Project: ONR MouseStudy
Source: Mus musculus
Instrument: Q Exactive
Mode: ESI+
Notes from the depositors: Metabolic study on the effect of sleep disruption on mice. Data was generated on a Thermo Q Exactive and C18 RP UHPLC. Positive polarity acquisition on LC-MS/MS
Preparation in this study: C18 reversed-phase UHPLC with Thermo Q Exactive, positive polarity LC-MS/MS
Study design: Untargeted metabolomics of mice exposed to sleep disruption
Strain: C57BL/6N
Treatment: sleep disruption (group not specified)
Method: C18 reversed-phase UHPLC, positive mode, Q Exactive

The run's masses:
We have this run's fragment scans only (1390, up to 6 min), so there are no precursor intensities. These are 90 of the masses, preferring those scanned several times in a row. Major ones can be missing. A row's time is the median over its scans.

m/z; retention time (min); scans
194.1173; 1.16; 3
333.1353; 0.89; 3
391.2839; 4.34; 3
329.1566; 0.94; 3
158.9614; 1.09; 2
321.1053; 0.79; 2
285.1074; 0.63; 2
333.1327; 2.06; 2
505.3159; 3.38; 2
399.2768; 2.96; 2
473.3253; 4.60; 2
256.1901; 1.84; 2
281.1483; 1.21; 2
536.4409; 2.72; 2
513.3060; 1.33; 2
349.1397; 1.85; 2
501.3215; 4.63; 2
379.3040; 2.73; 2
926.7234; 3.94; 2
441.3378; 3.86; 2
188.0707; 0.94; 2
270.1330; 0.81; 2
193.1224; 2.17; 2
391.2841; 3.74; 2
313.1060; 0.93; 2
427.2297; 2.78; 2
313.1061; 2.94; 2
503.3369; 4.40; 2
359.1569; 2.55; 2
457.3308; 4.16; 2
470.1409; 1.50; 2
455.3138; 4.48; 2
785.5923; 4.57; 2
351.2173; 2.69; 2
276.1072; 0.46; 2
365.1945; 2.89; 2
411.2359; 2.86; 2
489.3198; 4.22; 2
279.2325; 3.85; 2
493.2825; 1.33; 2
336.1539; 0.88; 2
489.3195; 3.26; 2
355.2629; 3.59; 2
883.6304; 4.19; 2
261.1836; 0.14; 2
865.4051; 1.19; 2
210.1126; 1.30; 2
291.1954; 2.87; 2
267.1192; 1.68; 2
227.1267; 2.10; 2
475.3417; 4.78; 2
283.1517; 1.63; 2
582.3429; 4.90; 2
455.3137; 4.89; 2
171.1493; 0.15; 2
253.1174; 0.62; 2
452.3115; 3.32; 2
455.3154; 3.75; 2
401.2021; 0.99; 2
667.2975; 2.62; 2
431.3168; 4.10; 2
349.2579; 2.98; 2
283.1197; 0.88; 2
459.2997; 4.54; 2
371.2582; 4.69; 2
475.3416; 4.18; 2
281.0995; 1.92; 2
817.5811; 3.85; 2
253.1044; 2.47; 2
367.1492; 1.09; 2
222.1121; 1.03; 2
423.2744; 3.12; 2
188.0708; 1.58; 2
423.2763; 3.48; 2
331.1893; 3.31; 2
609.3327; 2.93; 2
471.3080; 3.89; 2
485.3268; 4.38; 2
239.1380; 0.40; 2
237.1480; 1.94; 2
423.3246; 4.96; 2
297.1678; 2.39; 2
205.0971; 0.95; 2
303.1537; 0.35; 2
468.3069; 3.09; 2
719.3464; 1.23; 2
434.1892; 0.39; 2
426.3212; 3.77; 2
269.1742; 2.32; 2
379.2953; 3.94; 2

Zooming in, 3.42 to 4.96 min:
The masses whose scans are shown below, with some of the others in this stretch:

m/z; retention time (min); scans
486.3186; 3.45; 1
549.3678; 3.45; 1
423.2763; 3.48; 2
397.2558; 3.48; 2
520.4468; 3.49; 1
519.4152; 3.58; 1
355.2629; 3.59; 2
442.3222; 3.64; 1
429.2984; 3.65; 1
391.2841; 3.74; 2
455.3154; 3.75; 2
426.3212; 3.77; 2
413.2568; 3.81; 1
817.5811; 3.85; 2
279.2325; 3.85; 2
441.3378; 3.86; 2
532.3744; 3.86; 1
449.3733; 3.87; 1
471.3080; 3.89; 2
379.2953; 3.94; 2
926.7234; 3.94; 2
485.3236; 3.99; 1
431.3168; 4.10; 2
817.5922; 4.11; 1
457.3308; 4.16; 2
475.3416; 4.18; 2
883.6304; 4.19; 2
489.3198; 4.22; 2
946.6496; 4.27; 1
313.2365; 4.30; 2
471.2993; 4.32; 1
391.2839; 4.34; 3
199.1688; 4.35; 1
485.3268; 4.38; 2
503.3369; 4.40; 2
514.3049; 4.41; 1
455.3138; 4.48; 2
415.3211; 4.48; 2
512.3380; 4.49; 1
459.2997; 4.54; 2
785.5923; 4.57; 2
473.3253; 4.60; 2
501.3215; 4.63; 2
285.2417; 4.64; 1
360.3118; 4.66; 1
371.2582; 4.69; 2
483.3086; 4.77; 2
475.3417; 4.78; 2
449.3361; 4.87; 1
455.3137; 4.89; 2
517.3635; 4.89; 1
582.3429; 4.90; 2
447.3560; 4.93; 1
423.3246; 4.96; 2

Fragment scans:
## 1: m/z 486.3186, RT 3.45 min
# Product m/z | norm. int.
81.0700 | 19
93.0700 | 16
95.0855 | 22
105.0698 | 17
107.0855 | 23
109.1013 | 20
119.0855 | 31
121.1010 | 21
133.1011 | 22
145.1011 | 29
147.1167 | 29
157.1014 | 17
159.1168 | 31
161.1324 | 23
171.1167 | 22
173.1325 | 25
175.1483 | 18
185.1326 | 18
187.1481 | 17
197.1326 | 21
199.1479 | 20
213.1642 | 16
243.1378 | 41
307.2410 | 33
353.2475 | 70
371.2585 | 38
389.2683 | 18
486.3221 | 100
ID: Ion formula probably C29H44NO5+.
Fragment ions:
  486.3221 precursor
  389.2683 C24H37O4+ loss of C5H7NO
  371.2585 C24H35O3+
  353.2475 C24H33O2+
  307.2410 C23H31+
  243.1378 C16H19O2+
  213.1642 C16H21+
  199.1479 C15H19+
  197.1326 C15H17+
  187.1481 C14H19+
  185.1326 C14H17+
  175.1483 C13H19+
  173.1325 C13H17+
  171.1167 C13H15+
  161.1324 C12H17+
  159.1168 C12H15+
  157.1014 C12H13+
  147.1167 C11H15+
  145.1011 C11H13+
  119.0855 C9H11+
  109.1013 C8H13+
  107.0855 C8H11+
  105.0698 C8H9+
  95.0855 C7H11+
  93.0700 C7H9+
  81.0700 C6H9+

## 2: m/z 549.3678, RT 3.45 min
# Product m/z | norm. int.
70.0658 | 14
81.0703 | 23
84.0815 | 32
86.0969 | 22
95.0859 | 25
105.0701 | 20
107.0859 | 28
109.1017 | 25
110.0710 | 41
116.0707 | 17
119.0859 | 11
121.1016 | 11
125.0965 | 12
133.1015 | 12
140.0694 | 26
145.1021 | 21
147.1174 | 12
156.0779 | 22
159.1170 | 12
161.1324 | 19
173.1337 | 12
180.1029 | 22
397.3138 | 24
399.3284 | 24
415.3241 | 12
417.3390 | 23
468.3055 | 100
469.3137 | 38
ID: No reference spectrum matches. No formula scored well. By mass alone: 161.1324 C12H17+, 159.1170 C12H15+, 147.1174 C11H15+, 125.0965 C8H13O+, 119.0859 C9H11+, 116.0707 C5H10NO2+, 110.0710 C5H8N3+, 109.1017 C8H13+, 107.0859 C8H11+, 105.0701 C8H9+, 95.0859 C7H11+, 86.0969 C5H12N+, 84.0815 C5H10N+, 81.0703 C6H9+, 70.0658 C4H8N+. Often a marker: 110.0710 (histidine immonium), 86.0969 (leucine or isoleucine immonium), 84.0815 (lysine or pipecolate immonium); isomers are possible.

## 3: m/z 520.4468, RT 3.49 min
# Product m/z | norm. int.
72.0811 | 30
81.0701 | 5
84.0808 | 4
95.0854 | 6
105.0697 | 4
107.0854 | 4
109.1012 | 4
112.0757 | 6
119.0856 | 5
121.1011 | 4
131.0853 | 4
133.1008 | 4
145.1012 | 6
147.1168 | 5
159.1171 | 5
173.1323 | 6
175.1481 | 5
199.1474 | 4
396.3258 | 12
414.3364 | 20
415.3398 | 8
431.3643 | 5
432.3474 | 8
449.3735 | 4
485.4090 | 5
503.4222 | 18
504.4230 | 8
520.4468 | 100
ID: Ion C31H58N3O3+, likely [M+H]+ of C31H57N3O3; structure open.
Fragment ions:
  520.4468 precursor
  503.4222 C31H55N2O3+ loss of NH3
  485.4090 C31H53N2O2+ loss of H2O + NH3
  449.3735 C27H49N2O3+ loss of C4H9N
  432.3474 C27H46NO3+ loss of C4H12N2
  431.3643 C27H47N2O2+ loss of C4H11NO
  199.1474 C15H19+
  175.1481 C13H19+
  173.1323 C13H17+
  159.1171 C12H15+
  147.1168 C11H15+
  145.1012 C11H13+
  131.0853 C10H11+
  119.0856 C9H11+
  112.0757 C6H10NO+
  109.1012 C8H13+
  107.0854 C8H11+
  105.0697 C8H9+
  95.0854 C7H11+
  84.0808 C5H10N+
  81.0701 C6H9+
  72.0811 C4H10N+
Ranked candidates for C31H57N3O3 [M+H]+:
  CC(CCC(=O)O)C1CCC2C3C(O)CC4CC(NCCCNCCCCN)CCC4(C)C3CCC12C: 9%
  CC(CCC(=O)NCCCNCCCCN)C1CCC2C3CC(O)C4CC(O)CCC4(C)C3CCC12C (in silico): 6%
  other: 85%

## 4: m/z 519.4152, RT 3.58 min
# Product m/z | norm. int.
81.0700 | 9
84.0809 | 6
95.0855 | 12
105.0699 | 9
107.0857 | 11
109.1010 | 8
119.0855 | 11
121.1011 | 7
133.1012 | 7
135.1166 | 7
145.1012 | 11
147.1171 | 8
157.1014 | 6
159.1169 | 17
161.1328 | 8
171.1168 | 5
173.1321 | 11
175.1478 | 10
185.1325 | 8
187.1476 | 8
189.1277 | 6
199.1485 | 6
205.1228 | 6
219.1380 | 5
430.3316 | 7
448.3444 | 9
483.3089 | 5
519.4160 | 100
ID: Ion C31H55N2O4+, likely [M+H]+ of C31H54N2O4; structure open. Class: Steroids and steroid derivatives.
Fragment ions:
  519.4160 precursor
  430.3316 C27H44NO3+ loss of C4H11NO
  219.1380 C14H19O2+
  205.1228 C13H17O2+
  199.1485 C15H19+
  189.1277 C13H17O+
  187.1476 C14H19+
  185.1325 C14H17+
  175.1478 C13H19+
  173.1321 C13H17+
  171.1168 C13H15+
  161.1328 C12H17+
  159.1169 C12H15+
  157.1014 C12H13+
  147.1171 C11H15+
  145.1012 C11H13+
  135.1166 C10H15+
  119.0855 C9H11+
  109.1010 C8H13+
  107.0857 C8H11+
  105.0699 C8H9+
  95.0855 C7H11+
  84.0809 C5H10N+
  81.0700 C6H9+

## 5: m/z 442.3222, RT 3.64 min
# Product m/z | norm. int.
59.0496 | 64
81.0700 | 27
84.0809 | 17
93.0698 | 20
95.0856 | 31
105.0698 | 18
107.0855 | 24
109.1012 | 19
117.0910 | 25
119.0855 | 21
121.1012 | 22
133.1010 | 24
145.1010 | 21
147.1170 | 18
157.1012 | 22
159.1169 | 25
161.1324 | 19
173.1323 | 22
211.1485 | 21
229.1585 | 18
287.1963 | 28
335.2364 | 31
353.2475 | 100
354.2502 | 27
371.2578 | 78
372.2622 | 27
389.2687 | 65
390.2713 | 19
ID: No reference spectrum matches. No formula scored well. By mass alone: 173.1323 C13H17+, 161.1324 C12H17+, 159.1169 C12H15+, 157.1012 C12H13+, 147.1170 C11H15+, 145.1010 C11H13+, 119.0855 C9H11+, 109.1012 C8H13+, 107.0855 C8H11+, 105.0698 C8H9+, 95.0856 C7H11+, 93.0698 C7H9+, 84.0809 C5H10N+, 81.0700 C6H9+, 59.0496 C3H7O+. Often a marker: 84.0809 (lysine or pipecolate immonium); isomers are possible.

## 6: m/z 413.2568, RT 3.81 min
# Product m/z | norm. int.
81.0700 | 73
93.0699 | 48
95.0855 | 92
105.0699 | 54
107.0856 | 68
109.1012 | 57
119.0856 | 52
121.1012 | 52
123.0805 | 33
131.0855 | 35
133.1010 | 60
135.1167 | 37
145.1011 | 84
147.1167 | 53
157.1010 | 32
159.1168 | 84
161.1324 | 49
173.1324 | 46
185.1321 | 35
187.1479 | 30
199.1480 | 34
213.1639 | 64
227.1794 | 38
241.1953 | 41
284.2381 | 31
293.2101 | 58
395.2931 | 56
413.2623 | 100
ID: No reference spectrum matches. No formula scored well. By mass alone: 173.1324 C13H17+, 161.1324 C12H17+, 159.1168 C12H15+, 157.1010 C12H13+, 147.1167 C11H15+, 145.1011 C11H13+, 135.1167 C10H15+, 131.0855 C10H11+, 119.0856 C9H11+, 109.1012 C8H13+, 107.0856 C8H11+, 105.0699 C8H9+, 95.0855 C7H11+, 93.0699 C7H9+, 81.0700 C6H9+.

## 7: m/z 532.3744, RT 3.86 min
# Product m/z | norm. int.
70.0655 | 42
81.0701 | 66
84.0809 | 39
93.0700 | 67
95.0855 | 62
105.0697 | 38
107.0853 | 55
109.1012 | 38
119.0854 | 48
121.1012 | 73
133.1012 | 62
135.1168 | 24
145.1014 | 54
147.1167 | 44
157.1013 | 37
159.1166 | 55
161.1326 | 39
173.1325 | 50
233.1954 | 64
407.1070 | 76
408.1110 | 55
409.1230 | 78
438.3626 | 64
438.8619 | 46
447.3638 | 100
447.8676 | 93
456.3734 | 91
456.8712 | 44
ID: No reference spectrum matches. No formula scored well. By mass alone: 173.1325 C13H17+, 161.1326 C12H17+, 159.1166 C12H15+, 157.1013 C12H13+, 147.1167 C11H15+, 145.1014 C11H13+, 135.1168 C10H15+, 119.0854 C9H11+, 109.1012 C8H13+, 107.0853 C8H11+, 105.0697 C8H9+, 95.0855 C7H11+, 93.0700 C7H9+, 84.0809 C5H10N+, 81.0701 C6H9+, 70.0655 C4H8N+. Often a marker: 84.0809 (lysine or pipecolate immonium), 70.0655 (proline immonium); isomers are possible.

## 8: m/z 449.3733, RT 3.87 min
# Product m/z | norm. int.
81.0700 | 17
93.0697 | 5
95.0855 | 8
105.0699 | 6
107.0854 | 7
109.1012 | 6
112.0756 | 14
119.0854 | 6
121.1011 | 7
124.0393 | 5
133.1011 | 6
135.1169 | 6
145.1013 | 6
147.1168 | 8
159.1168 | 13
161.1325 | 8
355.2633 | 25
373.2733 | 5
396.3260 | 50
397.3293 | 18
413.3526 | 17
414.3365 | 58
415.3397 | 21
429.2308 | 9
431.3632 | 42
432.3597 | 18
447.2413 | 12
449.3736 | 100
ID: Ion C27H49N2O3+, likely [M+H]+ of C27H48N2O3; structure open.
Fragment ions:
  449.3736 precursor
  431.3632 C27H47N2O2+ loss of H2O
  414.3365 C27H44NO2+ loss of H2O + NH3
  413.3526 C27H45N2O+ loss of 2 H2O
  396.3260 C27H42NO+ loss of 2 H2O + NH3
  161.1325 C12H17+
  159.1168 C12H15+
  147.1168 C11H15+
  145.1013 C11H13+
  135.1169 C10H15+
  124.0393 C6H6NO2+
  119.0854 C9H11+
  112.0756 C6H10NO+
  109.1012 C8H13+
  107.0854 C8H11+
  105.0699 C8H9+
  95.0855 C7H11+
  93.0697 C7H9+
  81.0700 C6H9+
Ranked candidates for C27H48N2O3 [M+H]+:
  CC(CCC(=O)NCCCN)C1CCC2C3CCC4CC(O)CCC4(C)C3CC(O)C12C (in silico): 5%
  CC(CCC(=O)NCCCN)C1CCC2C3CC(O)C4CC(O)CCC4(C)C3CCC12C (in silico): 5%
  other: 90%

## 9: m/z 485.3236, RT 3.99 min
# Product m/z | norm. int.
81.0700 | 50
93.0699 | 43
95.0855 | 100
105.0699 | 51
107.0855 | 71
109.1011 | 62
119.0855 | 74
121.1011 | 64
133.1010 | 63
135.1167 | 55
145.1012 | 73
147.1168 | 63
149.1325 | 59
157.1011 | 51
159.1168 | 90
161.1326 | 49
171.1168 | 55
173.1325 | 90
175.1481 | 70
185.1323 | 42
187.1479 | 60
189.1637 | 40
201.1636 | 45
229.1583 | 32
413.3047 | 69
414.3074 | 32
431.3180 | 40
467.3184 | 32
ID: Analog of 3-O-Acetyl-16alpha-hydroxytrametenolic acid (CC(=O)OC1CCC2(C)C3=C(CCC2C1(C)C)C1(C)CC(O)C(C(CCC=C(C)C)C(=O)O)C1(C)CC3); mass difference -30.0470, -C2H6. (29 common, 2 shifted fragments) That gives C30H44O5 ([M+H]+). The link is tentative.
Fragment ions:
  201.1636 C15H21+
  189.1637 C14H21+
  187.1479 C14H19+
  185.1323 C14H17+
  175.1481 C13H19+
  173.1325 C13H17+
  171.1168 C13H15+
  161.1326 C12H17+
  159.1168 C12H15+
  157.1011 C12H13+
  149.1325 C11H17+
  147.1168 C11H15+
  145.1012 C11H13+
  135.1167 C10H15+
  119.0855 C9H11+
  109.1011 C8H13+
  107.0855 C8H11+
  105.0699 C8H9+
  95.0855 C7H11+
  93.0699 C7H9+
  81.0700 C6H9+

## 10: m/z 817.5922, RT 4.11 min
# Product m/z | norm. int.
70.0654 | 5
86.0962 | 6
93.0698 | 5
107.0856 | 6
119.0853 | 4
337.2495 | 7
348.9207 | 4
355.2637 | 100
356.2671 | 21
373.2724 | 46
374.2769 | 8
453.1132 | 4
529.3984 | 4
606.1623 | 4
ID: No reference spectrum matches. No formula scored well. By mass alone: 107.0856 C8H11+, 93.0698 C7H9+, 86.0962 C5H12N+.

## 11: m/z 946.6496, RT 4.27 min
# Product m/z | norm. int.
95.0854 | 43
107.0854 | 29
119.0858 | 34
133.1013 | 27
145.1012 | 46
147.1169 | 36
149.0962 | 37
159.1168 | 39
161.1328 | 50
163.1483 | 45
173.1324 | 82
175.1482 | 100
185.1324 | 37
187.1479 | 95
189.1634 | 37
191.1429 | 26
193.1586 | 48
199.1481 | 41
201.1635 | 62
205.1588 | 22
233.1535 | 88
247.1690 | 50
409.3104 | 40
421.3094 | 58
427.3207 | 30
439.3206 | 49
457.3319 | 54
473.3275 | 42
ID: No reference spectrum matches. No formula scored well. By mass alone: 173.1324 C13H17+, 163.1483 C12H19+, 161.1328 C12H17+, 159.1168 C12H15+, 149.0962 C10H13O+, 147.1169 C11H15+, 145.1012 C11H13+, 119.0858 C9H11+, 107.0854 C8H11+, 95.0854 C7H11+.

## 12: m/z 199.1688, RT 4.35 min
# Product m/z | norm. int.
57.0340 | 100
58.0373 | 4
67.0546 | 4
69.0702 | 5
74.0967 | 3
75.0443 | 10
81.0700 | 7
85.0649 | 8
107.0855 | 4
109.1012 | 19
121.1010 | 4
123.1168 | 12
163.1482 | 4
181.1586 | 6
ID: Composition C12H23O2+; not identified further.
Fragment ions:
  181.1586 C12H21O+ loss of H2O
  163.1482 C12H19+ loss of 2 H2O
  123.1168 C9H15+ loss of C3H8O2
  109.1012 C8H13+ loss of C4H10O2
  107.0855 C8H11+
  85.0649 C5H9O+
  81.0700 C6H9+
  75.0443 C3H7O2+
  69.0702 C5H9+
  67.0546 C5H7+
  57.0340 C3H5O+

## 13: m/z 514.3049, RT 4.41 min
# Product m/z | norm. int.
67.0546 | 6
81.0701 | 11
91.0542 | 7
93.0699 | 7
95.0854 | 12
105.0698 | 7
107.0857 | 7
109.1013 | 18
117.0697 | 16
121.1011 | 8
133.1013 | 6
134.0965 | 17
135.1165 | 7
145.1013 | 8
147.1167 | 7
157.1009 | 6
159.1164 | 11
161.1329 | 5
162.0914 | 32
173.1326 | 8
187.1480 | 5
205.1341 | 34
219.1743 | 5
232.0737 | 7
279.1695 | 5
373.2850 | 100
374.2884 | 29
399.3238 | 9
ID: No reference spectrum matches. No formula scored well. Mass differences fit C2H8NO4P to 373.2850. By mass alone: 173.1326 C13H17+, 161.1329 C12H17+, 159.1164 C12H15+, 157.1009 C12H13+, 147.1167 C11H15+, 145.1013 C11H13+, 135.1165 C10H15+, 134.0965 C9H12N+, 117.0697 C9H9+, 109.1013 C8H13+, 107.0857 C8H11+, 105.0698 C8H9+, 95.0854 C7H11+, 93.0699 C7H9+, 91.0542 C7H7+, 81.0701 C6H9+, 67.0546 C5H7+.

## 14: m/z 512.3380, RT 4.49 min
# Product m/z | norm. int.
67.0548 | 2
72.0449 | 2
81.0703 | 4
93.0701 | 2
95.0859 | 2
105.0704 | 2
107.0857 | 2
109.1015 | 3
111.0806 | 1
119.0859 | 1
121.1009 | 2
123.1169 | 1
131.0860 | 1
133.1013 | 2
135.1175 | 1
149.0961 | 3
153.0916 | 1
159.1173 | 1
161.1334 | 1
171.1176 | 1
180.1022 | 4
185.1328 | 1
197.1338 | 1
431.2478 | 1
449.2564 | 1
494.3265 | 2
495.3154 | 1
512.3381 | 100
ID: Ion formula probably C31H46NO5+. This ion alone may not settle the call.
Fragment ions:
  512.3381 precursor
  494.3265 C31H44NO4+ loss of H2O
  185.1328 C14H17+
  180.1022 C10H14NO2+
  171.1176 C13H15+
  161.1334 C12H17+
  159.1173 C12H15+
  153.0916 C9H13O2+
  149.0961 C10H13O+
  135.1175 C10H15+
  131.0860 C10H11+
  123.1169 C9H15+
  119.0859 C9H11+
  111.0806 C7H11O+
  109.1015 C8H13+
  107.0857 C8H11+
  105.0704 C8H9+
  95.0859 C7H11+
  93.0701 C7H9+
  81.0703 C6H9+
  72.0449 C3H6NO+
  67.0548 C5H7+

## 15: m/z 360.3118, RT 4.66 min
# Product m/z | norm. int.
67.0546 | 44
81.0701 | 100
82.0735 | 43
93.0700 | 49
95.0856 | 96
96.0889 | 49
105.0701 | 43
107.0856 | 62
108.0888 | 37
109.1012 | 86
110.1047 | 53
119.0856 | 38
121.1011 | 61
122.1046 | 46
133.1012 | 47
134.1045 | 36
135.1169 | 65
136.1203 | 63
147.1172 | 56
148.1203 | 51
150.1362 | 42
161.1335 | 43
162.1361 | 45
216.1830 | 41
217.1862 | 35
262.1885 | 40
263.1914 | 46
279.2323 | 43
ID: Ion formula probably C20H42NO4+. This scan alone may not settle the call.

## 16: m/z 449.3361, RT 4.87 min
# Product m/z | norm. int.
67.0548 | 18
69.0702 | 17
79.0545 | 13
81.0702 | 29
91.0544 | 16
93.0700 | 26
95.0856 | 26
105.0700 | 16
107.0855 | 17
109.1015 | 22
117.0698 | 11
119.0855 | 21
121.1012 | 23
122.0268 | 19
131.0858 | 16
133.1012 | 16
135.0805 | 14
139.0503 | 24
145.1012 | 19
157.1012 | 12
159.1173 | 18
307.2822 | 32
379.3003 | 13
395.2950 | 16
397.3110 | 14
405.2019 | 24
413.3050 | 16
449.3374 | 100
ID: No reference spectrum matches. No formula scored well. By mass alone: 159.1173 C12H15+, 157.1012 C12H13+, 145.1012 C11H13+, 139.0503 C6H7N2O2+, 135.0805 C9H11O+, 131.0858 C10H11+, 119.0855 C9H11+, 117.0698 C9H9+, 109.1015 C8H13+, 107.0855 C8H11+, 105.0700 C8H9+, 95.0856 C7H11+, 93.0700 C7H9+, 91.0544 C7H7+, 81.0702 C6H9+, 79.0545 C6H7+, 69.0702 C5H9+, 67.0548 C5H7+. Often a marker: 91.0544 (benzyl or tropylium); isomers are possible.

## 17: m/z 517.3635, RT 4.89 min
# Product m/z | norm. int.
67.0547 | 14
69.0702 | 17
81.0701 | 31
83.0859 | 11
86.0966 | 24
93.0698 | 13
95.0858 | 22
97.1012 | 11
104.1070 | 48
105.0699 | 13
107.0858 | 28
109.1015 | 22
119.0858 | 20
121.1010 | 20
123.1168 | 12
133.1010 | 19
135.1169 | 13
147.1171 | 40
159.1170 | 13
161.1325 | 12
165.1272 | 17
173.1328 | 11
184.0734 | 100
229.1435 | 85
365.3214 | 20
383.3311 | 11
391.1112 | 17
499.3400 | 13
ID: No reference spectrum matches. Candidate ion formulas, none certain: C30H49N2O5+ 0.29. By mass alone: 173.1328 C13H17+, 161.1325 C12H17+, 159.1170 C12H15+, 147.1171 C11H15+, 135.1169 C10H15+, 123.1168 C9H15+, 119.0858 C9H11+, 109.1015 C8H13+, 107.0858 C8H11+, 105.0699 C8H9+, 104.1070 C5H14NO+, 97.1012 C7H13+, 95.0858 C7H11+, 93.0698 C7H9+, 86.0966 C5H12N+, 83.0859 C6H11+, 81.0701 C6H9+, 69.0702 C5H9+, 67.0547 C5H7+. Often a marker: 104.1070 (choline); isomers are possible.

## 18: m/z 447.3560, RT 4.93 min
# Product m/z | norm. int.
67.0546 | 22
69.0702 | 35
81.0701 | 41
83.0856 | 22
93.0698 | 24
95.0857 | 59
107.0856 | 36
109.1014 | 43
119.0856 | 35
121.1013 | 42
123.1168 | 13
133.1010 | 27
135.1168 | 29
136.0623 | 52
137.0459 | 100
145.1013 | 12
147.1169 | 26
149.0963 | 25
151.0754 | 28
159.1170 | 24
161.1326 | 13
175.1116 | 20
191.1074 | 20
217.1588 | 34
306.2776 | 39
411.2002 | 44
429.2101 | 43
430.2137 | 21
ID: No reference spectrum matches. No formula scored well. By mass alone: 161.1326 C12H17+, 159.1170 C12H15+, 149.0963 C10H13O+, 147.1169 C11H15+, 145.1013 C11H13+, 135.1168 C10H15+, 123.1168 C9H15+, 119.0856 C9H11+, 109.1014 C8H13+, 107.0856 C8H11+, 95.0857 C7H11+, 93.0698 C7H9+, 83.0856 C6H11+, 81.0701 C6H9+, 69.0702 C5H9+, 67.0546 C5H7+.

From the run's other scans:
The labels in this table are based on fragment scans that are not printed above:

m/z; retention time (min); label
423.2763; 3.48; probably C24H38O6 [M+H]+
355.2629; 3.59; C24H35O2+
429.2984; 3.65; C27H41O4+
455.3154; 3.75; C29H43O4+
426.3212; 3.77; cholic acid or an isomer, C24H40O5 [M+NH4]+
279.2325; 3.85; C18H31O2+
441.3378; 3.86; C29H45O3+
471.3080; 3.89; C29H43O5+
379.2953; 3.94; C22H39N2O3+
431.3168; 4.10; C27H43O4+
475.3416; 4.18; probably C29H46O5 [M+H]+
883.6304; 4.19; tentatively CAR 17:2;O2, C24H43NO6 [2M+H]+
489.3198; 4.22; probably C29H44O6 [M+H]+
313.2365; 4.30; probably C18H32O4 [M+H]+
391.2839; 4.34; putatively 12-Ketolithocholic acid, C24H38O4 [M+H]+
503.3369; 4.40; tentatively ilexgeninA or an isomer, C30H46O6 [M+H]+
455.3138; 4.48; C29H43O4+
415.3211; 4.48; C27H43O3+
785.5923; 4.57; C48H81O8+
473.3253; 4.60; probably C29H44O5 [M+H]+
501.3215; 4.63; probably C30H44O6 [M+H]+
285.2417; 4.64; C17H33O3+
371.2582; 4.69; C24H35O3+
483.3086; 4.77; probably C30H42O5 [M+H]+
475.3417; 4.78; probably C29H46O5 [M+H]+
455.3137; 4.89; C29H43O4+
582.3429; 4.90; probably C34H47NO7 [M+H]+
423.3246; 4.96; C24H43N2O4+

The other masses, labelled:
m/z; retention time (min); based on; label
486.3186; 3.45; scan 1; tentatively C29H44NO5+
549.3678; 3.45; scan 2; unassigned
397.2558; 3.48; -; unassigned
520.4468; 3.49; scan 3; probably C31H57N3O3 [M+H]+
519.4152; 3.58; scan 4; probably C31H54N2O4 [M+H]+
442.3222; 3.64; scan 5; unassigned
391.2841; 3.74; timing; probably [M+H-H2O]+ of the molecule that gives 426.3212 (cholic acid or an isomer)
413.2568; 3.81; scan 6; unassigned
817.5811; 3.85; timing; probably [2M+H]+ of the molecule that gives 426.3212 (cholic acid or an isomer)
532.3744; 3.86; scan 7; unassigned
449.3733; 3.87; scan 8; probably C27H48N2O3 [M+H]+
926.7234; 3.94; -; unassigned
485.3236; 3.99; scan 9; probably C30H44O5 [M+H]+
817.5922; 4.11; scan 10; unassigned
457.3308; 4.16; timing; probably [M+H-H2O]+ of the molecule that gives 475.3416 (C29H46O5)
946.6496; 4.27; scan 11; unassigned
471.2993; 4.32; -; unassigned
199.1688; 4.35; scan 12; C12H23O2+
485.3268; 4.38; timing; probably [M+H-H2O]+ of the molecule that gives 503.3369 (tentatively ilexgeninA or an isomer)
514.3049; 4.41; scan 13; unassigned
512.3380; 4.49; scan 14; tentatively C31H46NO5+
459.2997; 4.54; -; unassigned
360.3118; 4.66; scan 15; tentatively C20H42NO4+
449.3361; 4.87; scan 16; unassigned
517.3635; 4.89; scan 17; unassigned
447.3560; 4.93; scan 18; unassigned

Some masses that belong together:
- At 3.77 min, 3 masses probably come from one molecule, cholic acid or an isomer (C24H40O5): 426.3212 [M+NH4]+, 391.2841 [M+H-H2O]+ and 817.5811 [2M+H]+.
- At 4.18 min, 2 masses probably come from one molecule, C29H46O5: 475.3416 [M+H]+ and 457.3308 [M+H-H2O]+.
- At 4.40 min, 2 masses probably come from one molecule, tentatively ilexgeninA or an isomer (C30H46O6): 503.3369 [M+H]+ and 485.3268 [M+H-H2O]+.